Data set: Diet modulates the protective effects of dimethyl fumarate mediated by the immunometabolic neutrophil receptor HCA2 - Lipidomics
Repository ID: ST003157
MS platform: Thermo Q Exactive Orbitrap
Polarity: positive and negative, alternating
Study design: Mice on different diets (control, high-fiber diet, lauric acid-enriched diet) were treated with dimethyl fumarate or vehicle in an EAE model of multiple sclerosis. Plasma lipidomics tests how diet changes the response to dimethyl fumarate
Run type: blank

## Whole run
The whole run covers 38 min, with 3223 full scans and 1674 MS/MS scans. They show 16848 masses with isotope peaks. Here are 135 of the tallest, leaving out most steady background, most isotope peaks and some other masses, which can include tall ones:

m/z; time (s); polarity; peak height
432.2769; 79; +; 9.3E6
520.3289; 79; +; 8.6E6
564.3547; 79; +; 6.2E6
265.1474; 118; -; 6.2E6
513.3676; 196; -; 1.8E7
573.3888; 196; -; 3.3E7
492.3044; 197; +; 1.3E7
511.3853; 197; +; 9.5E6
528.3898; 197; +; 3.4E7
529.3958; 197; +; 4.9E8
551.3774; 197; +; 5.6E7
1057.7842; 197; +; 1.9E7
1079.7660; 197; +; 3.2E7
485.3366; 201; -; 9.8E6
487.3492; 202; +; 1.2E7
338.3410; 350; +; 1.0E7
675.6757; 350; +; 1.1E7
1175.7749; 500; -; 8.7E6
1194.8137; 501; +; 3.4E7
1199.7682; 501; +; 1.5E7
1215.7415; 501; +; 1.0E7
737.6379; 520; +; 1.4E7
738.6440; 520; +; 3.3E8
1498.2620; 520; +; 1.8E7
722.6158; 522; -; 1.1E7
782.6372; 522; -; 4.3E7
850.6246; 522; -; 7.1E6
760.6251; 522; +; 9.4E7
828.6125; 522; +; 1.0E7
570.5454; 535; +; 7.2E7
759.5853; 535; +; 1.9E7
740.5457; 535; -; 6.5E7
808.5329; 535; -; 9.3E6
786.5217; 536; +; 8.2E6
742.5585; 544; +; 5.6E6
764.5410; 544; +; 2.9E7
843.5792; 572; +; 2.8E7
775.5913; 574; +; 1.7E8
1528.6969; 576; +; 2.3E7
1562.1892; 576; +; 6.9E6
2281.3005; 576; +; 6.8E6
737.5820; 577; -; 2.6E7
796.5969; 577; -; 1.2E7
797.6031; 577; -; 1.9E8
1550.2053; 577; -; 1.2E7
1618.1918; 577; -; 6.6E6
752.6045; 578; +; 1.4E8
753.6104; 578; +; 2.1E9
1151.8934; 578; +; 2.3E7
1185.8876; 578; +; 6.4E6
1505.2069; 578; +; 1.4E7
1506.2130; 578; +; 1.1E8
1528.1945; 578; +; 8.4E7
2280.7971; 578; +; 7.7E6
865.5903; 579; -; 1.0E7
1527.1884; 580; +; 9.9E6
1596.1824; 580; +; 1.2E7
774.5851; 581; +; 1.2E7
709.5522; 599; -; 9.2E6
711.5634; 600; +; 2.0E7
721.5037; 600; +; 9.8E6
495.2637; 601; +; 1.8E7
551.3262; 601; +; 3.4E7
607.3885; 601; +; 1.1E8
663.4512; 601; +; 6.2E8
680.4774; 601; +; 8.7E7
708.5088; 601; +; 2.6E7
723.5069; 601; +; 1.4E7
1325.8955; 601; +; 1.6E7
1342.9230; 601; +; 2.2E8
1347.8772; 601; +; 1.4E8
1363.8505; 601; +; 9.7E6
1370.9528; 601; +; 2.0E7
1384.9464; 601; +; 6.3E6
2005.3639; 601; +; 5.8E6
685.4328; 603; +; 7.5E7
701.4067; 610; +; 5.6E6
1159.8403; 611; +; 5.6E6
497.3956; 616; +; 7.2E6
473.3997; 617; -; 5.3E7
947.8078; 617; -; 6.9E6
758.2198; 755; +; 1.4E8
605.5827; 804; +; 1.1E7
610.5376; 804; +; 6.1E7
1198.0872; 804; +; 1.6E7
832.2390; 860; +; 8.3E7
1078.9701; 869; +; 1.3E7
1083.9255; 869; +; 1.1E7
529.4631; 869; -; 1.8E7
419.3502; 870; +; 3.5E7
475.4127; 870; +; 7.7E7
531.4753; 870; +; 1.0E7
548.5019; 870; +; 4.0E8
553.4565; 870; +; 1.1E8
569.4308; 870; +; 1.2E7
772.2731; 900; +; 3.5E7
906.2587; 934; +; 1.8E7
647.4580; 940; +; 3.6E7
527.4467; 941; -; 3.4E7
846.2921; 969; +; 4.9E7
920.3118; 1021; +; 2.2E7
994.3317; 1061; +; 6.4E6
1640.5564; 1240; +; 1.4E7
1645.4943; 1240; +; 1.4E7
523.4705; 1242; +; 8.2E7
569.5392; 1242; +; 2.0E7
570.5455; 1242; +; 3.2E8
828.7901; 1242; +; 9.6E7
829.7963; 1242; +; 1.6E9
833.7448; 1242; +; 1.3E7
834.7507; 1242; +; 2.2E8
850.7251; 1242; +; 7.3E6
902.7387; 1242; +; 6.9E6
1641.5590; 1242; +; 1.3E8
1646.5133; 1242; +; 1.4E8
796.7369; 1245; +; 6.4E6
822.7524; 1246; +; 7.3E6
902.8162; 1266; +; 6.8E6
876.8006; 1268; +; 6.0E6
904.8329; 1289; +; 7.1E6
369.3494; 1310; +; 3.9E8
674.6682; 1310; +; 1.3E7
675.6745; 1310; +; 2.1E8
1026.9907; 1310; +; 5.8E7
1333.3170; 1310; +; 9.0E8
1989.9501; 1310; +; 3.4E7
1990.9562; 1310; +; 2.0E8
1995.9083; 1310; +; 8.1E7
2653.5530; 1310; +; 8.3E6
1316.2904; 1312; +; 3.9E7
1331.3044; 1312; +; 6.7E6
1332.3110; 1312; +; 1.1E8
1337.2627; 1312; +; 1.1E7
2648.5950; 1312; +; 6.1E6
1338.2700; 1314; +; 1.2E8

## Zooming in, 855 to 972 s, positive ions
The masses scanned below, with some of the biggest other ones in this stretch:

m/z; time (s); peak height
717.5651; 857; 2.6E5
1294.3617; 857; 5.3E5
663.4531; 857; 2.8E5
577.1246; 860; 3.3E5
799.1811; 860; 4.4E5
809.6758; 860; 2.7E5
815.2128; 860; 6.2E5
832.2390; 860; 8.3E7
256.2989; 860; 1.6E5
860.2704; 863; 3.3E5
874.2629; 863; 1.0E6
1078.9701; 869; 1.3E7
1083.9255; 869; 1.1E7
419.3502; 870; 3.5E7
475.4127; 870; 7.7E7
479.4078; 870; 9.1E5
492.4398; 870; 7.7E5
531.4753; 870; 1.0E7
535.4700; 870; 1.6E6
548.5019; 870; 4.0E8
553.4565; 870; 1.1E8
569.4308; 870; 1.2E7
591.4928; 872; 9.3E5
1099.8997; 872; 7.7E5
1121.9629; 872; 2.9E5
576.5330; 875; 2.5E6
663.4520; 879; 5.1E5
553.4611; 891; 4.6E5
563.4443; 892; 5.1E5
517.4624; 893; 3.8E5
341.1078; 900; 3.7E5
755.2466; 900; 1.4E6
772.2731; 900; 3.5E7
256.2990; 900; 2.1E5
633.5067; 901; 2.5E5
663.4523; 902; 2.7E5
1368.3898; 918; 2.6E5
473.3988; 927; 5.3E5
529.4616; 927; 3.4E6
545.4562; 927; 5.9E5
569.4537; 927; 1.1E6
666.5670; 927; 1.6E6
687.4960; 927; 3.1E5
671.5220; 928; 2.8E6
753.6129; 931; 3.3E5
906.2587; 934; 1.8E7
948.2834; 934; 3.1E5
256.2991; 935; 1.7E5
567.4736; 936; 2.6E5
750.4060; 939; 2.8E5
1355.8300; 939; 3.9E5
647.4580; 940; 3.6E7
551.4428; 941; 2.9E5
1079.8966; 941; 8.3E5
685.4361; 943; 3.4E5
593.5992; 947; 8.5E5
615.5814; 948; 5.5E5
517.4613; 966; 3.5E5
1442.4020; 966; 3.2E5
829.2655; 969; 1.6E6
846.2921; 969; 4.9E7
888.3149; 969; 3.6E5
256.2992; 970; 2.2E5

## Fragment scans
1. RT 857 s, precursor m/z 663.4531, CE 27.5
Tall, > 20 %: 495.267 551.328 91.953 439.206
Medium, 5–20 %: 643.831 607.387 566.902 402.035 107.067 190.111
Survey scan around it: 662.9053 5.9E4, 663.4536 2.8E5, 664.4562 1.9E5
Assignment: [M+H]+ of C42H63O4P; best candidate, uncertain: Tris(2,4-di-tert-butylphenyl)phosphate, CC(C)(C)c1ccc(OP(=O)(Oc2ccc(C(C)(C)C)cc2C(C)(C)C)Oc2ccc(C(C)(C)C)cc2C(C)(C)C)c(C(C)(C)C)c1. A better scan would help confirm this.
Possible structures for C42H63O4P [M+H]+ (probability): Tris(2,4-di-tert-butylphenyl)phosphate, CC(C)(C)c1ccc(OP(=O)(Oc2ccc(C(C)(C)C)cc2C(C)(C)C)Oc2ccc(C(C)(C)C)cc2C(C)(C)C)c(C(C)(C)C)c1, p=0.64; tris(3,5-ditert-butylphenyl) phosphate, CC(C)(C)c1cc(OP(=O)(Oc2cc(C(C)(C)C)cc(C(C)(C)C)c2)Oc2cc(C(C)(C)C)cc(C(C)(C)C)c2)cc(C(C)(C)C)c1, p=0.06; not listed, p=0.30
Assigned peaks: 439.206 = C26H32O4P+; 495.267 = C30H40O4P+; 551.328 = C34H48O4P+

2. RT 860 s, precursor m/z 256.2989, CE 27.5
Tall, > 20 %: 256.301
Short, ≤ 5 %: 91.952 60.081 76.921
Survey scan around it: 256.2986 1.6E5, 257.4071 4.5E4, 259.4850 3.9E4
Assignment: The ion is C17H38N+. A better scan would help confirm this.

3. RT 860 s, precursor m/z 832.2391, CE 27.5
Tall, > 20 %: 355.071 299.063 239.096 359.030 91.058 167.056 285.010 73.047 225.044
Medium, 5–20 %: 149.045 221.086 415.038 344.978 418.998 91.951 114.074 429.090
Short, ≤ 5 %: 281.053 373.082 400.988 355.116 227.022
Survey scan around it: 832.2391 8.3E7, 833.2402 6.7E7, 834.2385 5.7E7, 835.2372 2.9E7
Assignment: Likely siloxane background ion.

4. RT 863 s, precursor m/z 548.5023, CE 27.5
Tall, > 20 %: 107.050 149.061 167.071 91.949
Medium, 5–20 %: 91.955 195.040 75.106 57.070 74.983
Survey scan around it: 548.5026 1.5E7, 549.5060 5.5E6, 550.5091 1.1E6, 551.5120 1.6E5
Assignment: Likely formula C35H62O3 ([M+NH4]+, ion C35H66NO3+). Class: Fatty Acyls.
Possible structures for C35H62O3 [M+NH4]+ (probability): hexacosyl 3-(4-hydroxyphenyl)propanoate, CCCCCCCCCCCCCCCCCCCCCCCCCCOC(=O)CCc1ccc(O)cc1, p=0.23; Irganox 1076, CCCCCCCCCCCCCCCCCCOC(=O)CCc1cc(C(C)(C)C)c(O)c(C(C)(C)C)c1, p=0.22; not listed, p=0.55
Assigned peaks: 57.070 = C4H9+; 107.050 = C7H7O+; 149.061 = C9H9O2+; 167.071 = C9H11O3+

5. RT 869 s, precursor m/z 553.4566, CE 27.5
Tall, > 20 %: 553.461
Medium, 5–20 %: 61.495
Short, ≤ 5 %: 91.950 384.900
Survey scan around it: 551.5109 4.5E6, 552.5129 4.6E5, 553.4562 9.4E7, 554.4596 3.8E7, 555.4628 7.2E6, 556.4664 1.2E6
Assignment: Elutes with scan 4, and the two masses fit one molecule, C35H62O3, as [M+NH4]+ there and [M+Na]+ here. The ion is then C35H62NaO3+.

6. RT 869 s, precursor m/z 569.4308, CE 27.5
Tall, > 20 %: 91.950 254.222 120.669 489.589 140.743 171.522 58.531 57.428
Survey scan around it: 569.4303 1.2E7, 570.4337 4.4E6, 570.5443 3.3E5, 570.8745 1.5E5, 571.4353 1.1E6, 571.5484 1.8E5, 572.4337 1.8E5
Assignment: Comes out with scan 4, and the two masses fit one molecule, C35H62O3, as [M+NH4]+ there and [M+K]+ here. That would make the ion C35H62KO3+.

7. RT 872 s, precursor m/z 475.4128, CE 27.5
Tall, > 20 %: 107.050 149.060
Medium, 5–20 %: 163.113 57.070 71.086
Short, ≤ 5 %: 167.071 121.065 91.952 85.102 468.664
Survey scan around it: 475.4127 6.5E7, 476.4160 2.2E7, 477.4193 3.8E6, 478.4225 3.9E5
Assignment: Likely octadecyl 3-(3-tert-butyl-4-hydroxyphenyl)propanoate, CCCCCCCCCCCCCCCCCCOC(=O)CCc1ccc(O)c(C(C)(C)C)c1 or a close isomer (C31H54O3, [M+H]+).
Assigned peaks: 57.070 = C4H9+; 71.086 = C5H11+; 107.050 = C7H7O+; 149.060 = C9H9O2+; 163.113 = C11H15O+; 167.071 = C9H11O3+

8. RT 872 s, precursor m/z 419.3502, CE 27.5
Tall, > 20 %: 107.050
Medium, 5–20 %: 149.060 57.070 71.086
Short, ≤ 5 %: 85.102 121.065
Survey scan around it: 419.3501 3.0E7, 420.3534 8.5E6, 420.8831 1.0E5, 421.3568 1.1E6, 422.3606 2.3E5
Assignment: Likely formula C27H46O3 ([M+H]+, ion C27H47O3+). Class: Fatty Acyls.
Possible structures for C27H46O3 [M+H]+ (probability): octadecyl 3-(4-hydroxyphenyl)propanoate, CCCCCCCCCCCCCCCCCCOC(=O)CCc1ccc(O)cc1, p=0.29; not listed, p=0.71
Assigned peaks: 57.070 = C4H9+; 71.086 = C5H11+; 107.050 = C7H7O+; 149.060 = C9H9O2+

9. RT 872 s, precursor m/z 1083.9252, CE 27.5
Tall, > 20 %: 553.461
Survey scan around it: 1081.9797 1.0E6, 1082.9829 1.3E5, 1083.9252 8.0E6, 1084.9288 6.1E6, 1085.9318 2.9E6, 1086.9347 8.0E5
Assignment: Elutes with scan 4, and together they fit one molecule, C35H62O3, as [M+NH4]+ there and [2M+Na]+ here. So this ion is probably C70H124NaO6+.

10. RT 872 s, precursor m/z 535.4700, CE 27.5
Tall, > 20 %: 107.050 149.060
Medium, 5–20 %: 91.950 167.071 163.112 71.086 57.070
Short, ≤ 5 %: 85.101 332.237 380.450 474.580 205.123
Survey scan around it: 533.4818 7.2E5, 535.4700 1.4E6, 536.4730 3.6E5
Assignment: Tentative formulas, best first: C34H63O4+ 0.73; C32H64NaO4+ 0.09. If C34H63O4+: assigned product ions: 167.071 C9H11O3+, 163.112 C11H15O+, 149.060 C9H9O2+, 107.050 C7H7O+, 71.086 C5H11+, 57.070 C4H9+.

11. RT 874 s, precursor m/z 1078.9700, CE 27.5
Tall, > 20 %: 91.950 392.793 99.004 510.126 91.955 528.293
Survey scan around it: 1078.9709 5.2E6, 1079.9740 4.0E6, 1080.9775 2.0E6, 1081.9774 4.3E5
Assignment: The ion is C70H128NO6+. This ion alone may not settle the call. Much of the strong signal is not assigned to this ion.

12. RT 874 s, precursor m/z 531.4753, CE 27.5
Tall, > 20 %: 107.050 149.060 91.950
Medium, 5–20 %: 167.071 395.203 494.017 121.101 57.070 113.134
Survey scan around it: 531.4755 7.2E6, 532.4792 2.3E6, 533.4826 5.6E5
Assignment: Elutes with scan 4, and together they fit one molecule, C35H62O3, as [M+NH4]+ there and [M+H]+ here. Likely Irganox 1076, CCCCCCCCCCCCCCCCCCOC(=O)CCc1cc(C(C)(C)C)c(O)c(C(C)(C)C)c1 or a close isomer (C35H62O3, [M+H]+). Class: Fatty Acyls.
Assigned peaks: 57.070 = C4H9+; 107.050 = C7H7O+; 121.101 = C9H13+; 149.060 = C9H9O2+; 167.071 = C9H11O3+

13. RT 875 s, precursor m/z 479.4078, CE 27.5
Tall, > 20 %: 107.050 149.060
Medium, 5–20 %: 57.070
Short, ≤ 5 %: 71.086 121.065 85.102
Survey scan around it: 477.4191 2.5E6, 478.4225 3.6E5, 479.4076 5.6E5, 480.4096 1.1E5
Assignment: Tentative formulas, best first: C30H55O4+ 0.83. If C30H55O4+: fragments: 149.060 C9H9O2+, 121.065 C8H9O+, 107.050 C7H7O+, 71.086 C5H11+, 57.070 C4H9+.

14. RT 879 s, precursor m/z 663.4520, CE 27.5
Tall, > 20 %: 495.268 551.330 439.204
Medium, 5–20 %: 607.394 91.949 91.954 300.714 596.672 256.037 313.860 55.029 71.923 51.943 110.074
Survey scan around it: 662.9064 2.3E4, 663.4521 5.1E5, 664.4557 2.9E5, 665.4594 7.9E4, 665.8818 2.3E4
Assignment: Likely Tris(2,4-di-tert-butylphenyl)phosphate, CC(C)(C)c1ccc(OP(=O)(Oc2ccc(C(C)(C)C)cc2C(C)(C)C)Oc2ccc(C(C)(C)C)cc2C(C)(C)C)c(C(C)(C)C)c1 or a close isomer (C42H63O4P, [M+H]+). Class: Organic phosphoric acids and derivatives.
Possible structures for C42H63O4P [M+H]+ (probability): Tris(2,4-di-tert-butylphenyl)phosphate, CC(C)(C)c1ccc(OP(=O)(Oc2ccc(C(C)(C)C)cc2C(C)(C)C)Oc2ccc(C(C)(C)C)cc2C(C)(C)C)c(C(C)(C)C)c1, p=0.38; tris(3,5-ditert-butylphenyl) phosphate, CC(C)(C)c1cc(OP(=O)(Oc2cc(C(C)(C)C)cc(C(C)(C)C)c2)Oc2cc(C(C)(C)C)cc(C(C)(C)C)c2)cc(C(C)(C)C)c1, p=0.04; not listed, p=0.58
Assigned peaks: 439.204 = C26H32O4P+; 495.268 = C30H40O4P+; 551.330 = C34H48O4P+; 607.394 = C38H56O4P+

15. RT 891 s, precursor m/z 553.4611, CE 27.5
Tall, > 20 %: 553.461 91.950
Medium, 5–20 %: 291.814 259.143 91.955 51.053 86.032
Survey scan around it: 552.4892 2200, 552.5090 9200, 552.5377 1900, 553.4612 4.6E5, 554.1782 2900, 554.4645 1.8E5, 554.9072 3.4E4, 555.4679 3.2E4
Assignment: Tentative composition C35H62NaO3+. This ion alone may not settle the call.

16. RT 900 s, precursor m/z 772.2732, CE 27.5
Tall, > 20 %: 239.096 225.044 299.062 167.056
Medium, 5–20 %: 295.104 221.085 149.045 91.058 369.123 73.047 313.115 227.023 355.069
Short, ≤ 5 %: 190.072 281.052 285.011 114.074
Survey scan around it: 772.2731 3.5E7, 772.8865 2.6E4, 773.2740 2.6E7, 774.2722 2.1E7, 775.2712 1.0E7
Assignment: Likely siloxane background ion.

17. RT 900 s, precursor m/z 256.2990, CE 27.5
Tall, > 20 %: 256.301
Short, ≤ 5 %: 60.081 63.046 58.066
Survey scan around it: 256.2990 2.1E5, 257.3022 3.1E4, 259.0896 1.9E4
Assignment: The ion is C17H38N+.
Assigned peaks: 58.066 = C3H8N+; 60.081 = C3H10N+; 256.301 = C17H38N+ (precursor)

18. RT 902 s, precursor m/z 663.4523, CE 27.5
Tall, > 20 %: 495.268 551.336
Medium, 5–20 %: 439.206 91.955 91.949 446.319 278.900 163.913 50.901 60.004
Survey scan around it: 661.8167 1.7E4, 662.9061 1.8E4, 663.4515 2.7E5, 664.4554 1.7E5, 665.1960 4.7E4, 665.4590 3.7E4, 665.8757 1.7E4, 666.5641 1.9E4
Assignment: [M+H]+ of C42H63O4P, probably Tris(2,4-di-tert-butylphenyl)phosphate, CC(C)(C)c1ccc(OP(=O)(Oc2ccc(C(C)(C)C)cc2C(C)(C)C)Oc2ccc(C(C)(C)C)cc2C(C)(C)C)c(C(C)(C)C)c1. A better scan would help confirm this.
Possible structures for C42H63O4P [M+H]+ (probability): Tris(2,4-di-tert-butylphenyl)phosphate, CC(C)(C)c1ccc(OP(=O)(Oc2ccc(C(C)(C)C)cc2C(C)(C)C)Oc2ccc(C(C)(C)C)cc2C(C)(C)C)c(C(C)(C)C)c1, p=0.74; tris(3,5-ditert-butylphenyl) phosphate, CC(C)(C)c1cc(OP(=O)(Oc2cc(C(C)(C)C)cc(C(C)(C)C)c2)Oc2cc(C(C)(C)C)cc(C(C)(C)C)c2)cc(C(C)(C)C)c1, p=0.04; not listed, p=0.22
Assigned peaks: 439.206 = C26H32O4P+; 495.268 = C30H40O4P+

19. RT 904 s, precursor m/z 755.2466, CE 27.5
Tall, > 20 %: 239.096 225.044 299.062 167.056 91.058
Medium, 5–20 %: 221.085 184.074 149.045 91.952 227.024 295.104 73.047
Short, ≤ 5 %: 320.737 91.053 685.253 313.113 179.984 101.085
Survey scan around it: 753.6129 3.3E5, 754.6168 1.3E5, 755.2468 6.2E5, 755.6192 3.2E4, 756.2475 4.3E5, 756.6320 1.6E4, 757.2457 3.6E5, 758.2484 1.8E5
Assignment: Likely siloxane background ion.

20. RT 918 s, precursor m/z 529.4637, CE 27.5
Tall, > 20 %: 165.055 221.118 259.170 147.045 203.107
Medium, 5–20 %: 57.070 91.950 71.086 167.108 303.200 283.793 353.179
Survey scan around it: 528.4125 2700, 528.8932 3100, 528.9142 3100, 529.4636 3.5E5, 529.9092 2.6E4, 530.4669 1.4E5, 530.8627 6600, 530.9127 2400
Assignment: [M+H]+ of C35H60O3; a weak lead is CCCCCCCCCCCCCCCCCCOC(=O)C=Cc1cc(C(C)(C)C)c(O)c(C(C)(C)C)c1 or something close to it. Class: Fatty Acyls.
Assigned peaks: 57.070 = C4H9+; 71.086 = C5H11+; 147.045 = C9H7O2+; 165.055 = C9H9O3+; 167.108 = C10H15O2+; 203.107 = C13H15O2+; 221.118 = C13H17O3+; 259.170 = C17H23O2+

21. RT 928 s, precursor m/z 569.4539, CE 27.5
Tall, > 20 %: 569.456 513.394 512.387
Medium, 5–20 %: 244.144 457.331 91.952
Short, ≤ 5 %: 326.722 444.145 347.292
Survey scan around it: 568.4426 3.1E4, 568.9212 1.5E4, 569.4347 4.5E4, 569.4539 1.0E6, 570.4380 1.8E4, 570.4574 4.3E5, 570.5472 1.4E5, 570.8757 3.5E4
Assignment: Tentative composition C35H62NaO4+.
Assigned peaks: 347.292 = C21H40NaO2+; 457.331 = C27H46NaO4+; 513.394 = C31H54NaO4+; 569.456 = C35H62NaO4+ (precursor)

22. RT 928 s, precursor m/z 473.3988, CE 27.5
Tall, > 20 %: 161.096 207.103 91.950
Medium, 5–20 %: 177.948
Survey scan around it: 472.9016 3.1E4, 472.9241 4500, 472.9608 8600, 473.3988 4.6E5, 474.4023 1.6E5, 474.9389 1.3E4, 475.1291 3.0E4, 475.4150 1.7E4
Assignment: [M+H]+ of C31H52O3; a weak lead is alpha-TOCHOPHERYL ACETATE, CC(=O)Oc1c(C)c(C)c2c(c1C)CCC(C)(CCCC(C)CCCC(C)CCCC(C)C)O2 or something close to it.
Possible structures for C31H52O3 [M+H]+ (probability): alpha-TOCHOPHERYL ACETATE, CC(=O)Oc1c(C)c(C)c2c(c1C)CCC(C)(CCCC(C)CCCC(C)CCCC(C)C)O2, p=0.45; CC(=CCCC(C)CCCC(C)CCCC(C)C)CCc1c(C)c(CC(=O)O)c(C)c(C)c1O, p=0.10; Cc1c(C)c2c(c(C)c1CC(=O)O)CCC(C)(CCCC(C)CCCC(C)CCCC(C)C)O2, p=0.08; C=C(CCCC(C)CCCC(C)CCCC(C)C)CCc1c(C)c(C(C)C(=O)O)cc(C)c1O, p=0.06; CCCCCCCCCCCCCCCCC1(C)CCc2c(C)c(OC(C)=O)c(C)c(C)c2O1, p=0.04; not listed, p=0.27
Assigned peaks: 161.096 = C11H13O+; 207.103 = C12H15O3+

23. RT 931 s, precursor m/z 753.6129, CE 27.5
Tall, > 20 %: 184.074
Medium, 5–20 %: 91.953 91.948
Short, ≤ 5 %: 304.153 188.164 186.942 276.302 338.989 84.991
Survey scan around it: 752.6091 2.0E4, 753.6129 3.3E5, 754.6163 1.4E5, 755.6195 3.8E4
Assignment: Tentative formulas, best first: C40H86N2O8P+ 0.14.

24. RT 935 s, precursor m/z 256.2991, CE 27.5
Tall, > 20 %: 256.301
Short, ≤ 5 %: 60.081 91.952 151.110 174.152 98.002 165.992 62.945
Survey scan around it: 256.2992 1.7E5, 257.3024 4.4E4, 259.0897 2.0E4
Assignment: [M]+ of C17H38N; a weak lead is Trimethyltetradecylammonium, CCCCCCCCCCCCCC[N+](C)(C)C or something close to it.

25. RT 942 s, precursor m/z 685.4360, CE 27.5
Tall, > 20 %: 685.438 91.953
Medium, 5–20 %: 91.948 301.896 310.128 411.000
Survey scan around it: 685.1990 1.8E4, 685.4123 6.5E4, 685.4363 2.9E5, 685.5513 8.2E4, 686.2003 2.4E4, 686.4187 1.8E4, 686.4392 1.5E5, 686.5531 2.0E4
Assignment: The ion is C42H63NaO4P+. This ion alone may not settle the call.

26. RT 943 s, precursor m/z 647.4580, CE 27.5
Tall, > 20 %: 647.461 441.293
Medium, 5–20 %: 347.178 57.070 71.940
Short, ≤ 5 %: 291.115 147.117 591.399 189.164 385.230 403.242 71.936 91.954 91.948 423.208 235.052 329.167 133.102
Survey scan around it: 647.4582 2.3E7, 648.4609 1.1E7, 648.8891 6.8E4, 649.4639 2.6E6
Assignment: [M+H]+ of C42H63O3P; best candidate, uncertain: Irgafos 168, CC(C)(C)c1ccc(OP(Oc2ccc(C(C)(C)C)cc2C(C)(C)C)Oc2ccc(C(C)(C)C)cc2C(C)(C)C)c(C(C)(C)C)c1.
Possible structures for C42H63O3P [M+H]+ (probability): Irgafos 168, CC(C)(C)c1ccc(OP(Oc2ccc(C(C)(C)C)cc2C(C)(C)C)Oc2ccc(C(C)(C)C)cc2C(C)(C)C)c(C(C)(C)C)c1, p=0.60; tris(3,5-ditert-butylphenyl) phosphite, CC(C)(C)c1cc(OP(Oc2cc(C(C)(C)C)cc(C(C)(C)C)c2)Oc2cc(C(C)(C)C)cc(C(C)(C)C)c2)cc(C(C)(C)C)c1, p=0.07; not listed, p=0.33
Assigned peaks: 57.070 = C4H9+; 147.117 = C11H15+; 189.164 = C14H21+; 291.115 = C16H20O3P+; 347.178 = C20H28O3P+; 403.242 = C24H36O3P+; 591.399 = C38H56O3P+; 647.461 = C42H64O3P+ (precursor)

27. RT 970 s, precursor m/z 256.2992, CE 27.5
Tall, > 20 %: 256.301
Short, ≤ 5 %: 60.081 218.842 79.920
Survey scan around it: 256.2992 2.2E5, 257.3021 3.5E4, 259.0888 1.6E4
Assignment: The ion is C17H38N+. Class: Organonitrogen compounds.
Assigned peaks: 60.081 = C3H10N+; 256.301 = C17H38N+ (precursor)

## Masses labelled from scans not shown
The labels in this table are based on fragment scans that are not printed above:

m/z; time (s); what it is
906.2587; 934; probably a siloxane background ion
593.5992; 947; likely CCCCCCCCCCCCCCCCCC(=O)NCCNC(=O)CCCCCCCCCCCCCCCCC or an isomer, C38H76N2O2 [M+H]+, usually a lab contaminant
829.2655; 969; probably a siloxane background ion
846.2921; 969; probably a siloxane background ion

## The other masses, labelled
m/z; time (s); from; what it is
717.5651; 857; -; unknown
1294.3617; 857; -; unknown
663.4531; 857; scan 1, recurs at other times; tentatively Tris(2,4-di-tert-butylphenyl)phosphate, C42H63O4P [M+H]+, usually a lab contaminant (perhaps background, or a peak's tail)
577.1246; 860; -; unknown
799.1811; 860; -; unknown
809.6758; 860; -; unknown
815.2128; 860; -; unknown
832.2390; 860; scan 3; probably a siloxane background ion
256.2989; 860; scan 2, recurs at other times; probably C17H38N+ (perhaps background, or a peak's tail)
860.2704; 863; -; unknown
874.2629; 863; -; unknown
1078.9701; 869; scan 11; probably C70H128NO6+ (the spectrum may be mixed)
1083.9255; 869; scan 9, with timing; probably [2M+Na]+ of the molecule that gives 531.4753 (likely Irganox 1076 or an isomer), usually a lab contaminant
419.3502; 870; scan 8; probably C27H46O3 [M+H]+
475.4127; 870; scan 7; likely octadecyl 3-(3-tert-butyl-4-hydroxyphenyl)propanoate or an isomer, C31H54O3 [M+H]+, usually a lab contaminant
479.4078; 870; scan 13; unknown
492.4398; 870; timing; probably [M+NH4]+ of the molecule that gives 475.4127 (C31H54O3), usually a lab contaminant
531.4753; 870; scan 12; likely Irganox 1076 or an isomer, C35H62O3 [M+H]+, usually a lab contaminant
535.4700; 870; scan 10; unknown
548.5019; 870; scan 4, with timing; probably [M+NH4]+ of the molecule that gives 531.4753 (likely Irganox 1076 or an isomer), usually a lab contaminant
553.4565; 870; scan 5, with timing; probably [M+Na]+ of the molecule that gives 531.4753 (likely Irganox 1076 or an isomer), usually a lab contaminant
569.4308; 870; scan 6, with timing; probably [M+K]+ of the molecule that gives 531.4753 (likely Irganox 1076 or an isomer), usually a lab contaminant
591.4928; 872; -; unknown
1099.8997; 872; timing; probably [2M+K]+ of the molecule that gives 531.4753 (likely Irganox 1076 or an isomer), usually a lab contaminant
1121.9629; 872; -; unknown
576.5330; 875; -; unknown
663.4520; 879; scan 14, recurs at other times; likely Tris(2,4-di-tert-butylphenyl)phosphate or an isomer, C42H63O4P [M+H]+, usually a lab contaminant (perhaps background, or a peak's tail)
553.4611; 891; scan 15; tentatively C35H62NaO3+
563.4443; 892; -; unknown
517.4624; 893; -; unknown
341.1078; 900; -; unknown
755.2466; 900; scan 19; probably a siloxane background ion
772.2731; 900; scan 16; probably a siloxane background ion
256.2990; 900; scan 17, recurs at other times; C17H38N+ (perhaps background, or a peak's tail)
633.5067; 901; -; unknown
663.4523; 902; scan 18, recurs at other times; likely Tris(2,4-di-tert-butylphenyl)phosphate, C42H63O4P [M+H]+, usually a lab contaminant (perhaps background, or a peak's tail)
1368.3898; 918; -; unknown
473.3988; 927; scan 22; tentatively alpha-TOCHOPHERYL ACETATE or an isomer, C31H52O3 [M+H]+
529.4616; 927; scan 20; tentatively CCCCCCCCCCCCCCCCCCOC(=O)C=Cc1cc(C(C)(C)C)c(O)c(C(C)(C)C)c1 or an isomer, C35H60O3 [M+H]+, usually a lab contaminant
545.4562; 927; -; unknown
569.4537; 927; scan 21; tentatively C35H62NaO4+
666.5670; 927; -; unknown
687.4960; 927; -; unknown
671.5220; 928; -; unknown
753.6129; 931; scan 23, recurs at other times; unknown (perhaps background, or a peak's tail)
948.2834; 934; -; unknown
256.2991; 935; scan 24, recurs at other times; tentatively Trimethyltetradecylammonium or an isomer, C17H38N [M]+, usually a lab contaminant (perhaps background, or a peak's tail)
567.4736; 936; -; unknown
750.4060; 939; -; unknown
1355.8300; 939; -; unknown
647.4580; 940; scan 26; tentatively Irgafos 168, C42H63O3P [M+H]+, usually a lab contaminant
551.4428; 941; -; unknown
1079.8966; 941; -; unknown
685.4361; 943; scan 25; probably C42H63NaO4P+
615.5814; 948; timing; probably [M+Na]+ of the molecule that gives 593.5992 (C38H76N2O2), usually a lab contaminant
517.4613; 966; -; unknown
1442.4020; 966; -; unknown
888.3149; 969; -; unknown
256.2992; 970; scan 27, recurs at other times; C17H38N+ (perhaps background, or a peak's tail)

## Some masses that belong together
- At 870 s, 2 masses probably come from one molecule, likely octadecyl 3-(3-tert-butyl-4-hydroxyphenyl)propanoate or an isomer (C31H54O3), usually a lab contaminant: 475.4127 [M+H]+ and 492.4398 [M+NH4]+.
- At 870 s, 6 masses probably come from one molecule, likely Irganox 1076 or an isomer (C35H62O3), usually a lab contaminant: 531.4753 [M+H]+, 553.4565 [M+Na]+, 548.5019 [M+NH4]+, 569.4308 [M+K]+, 1083.9255 [2M+Na]+ and 1099.8997 [2M+K]+.
- At 947 s, 2 masses probably come from one molecule, likely CCCCCCCCCCCCCCCCCC(=O)NCCNC(=O)CCCCCCCCCCCCCCCCC or an isomer (C38H76N2O2), usually a lab contaminant: 593.5992 [M+H]+ and 615.5814 [M+Na]+.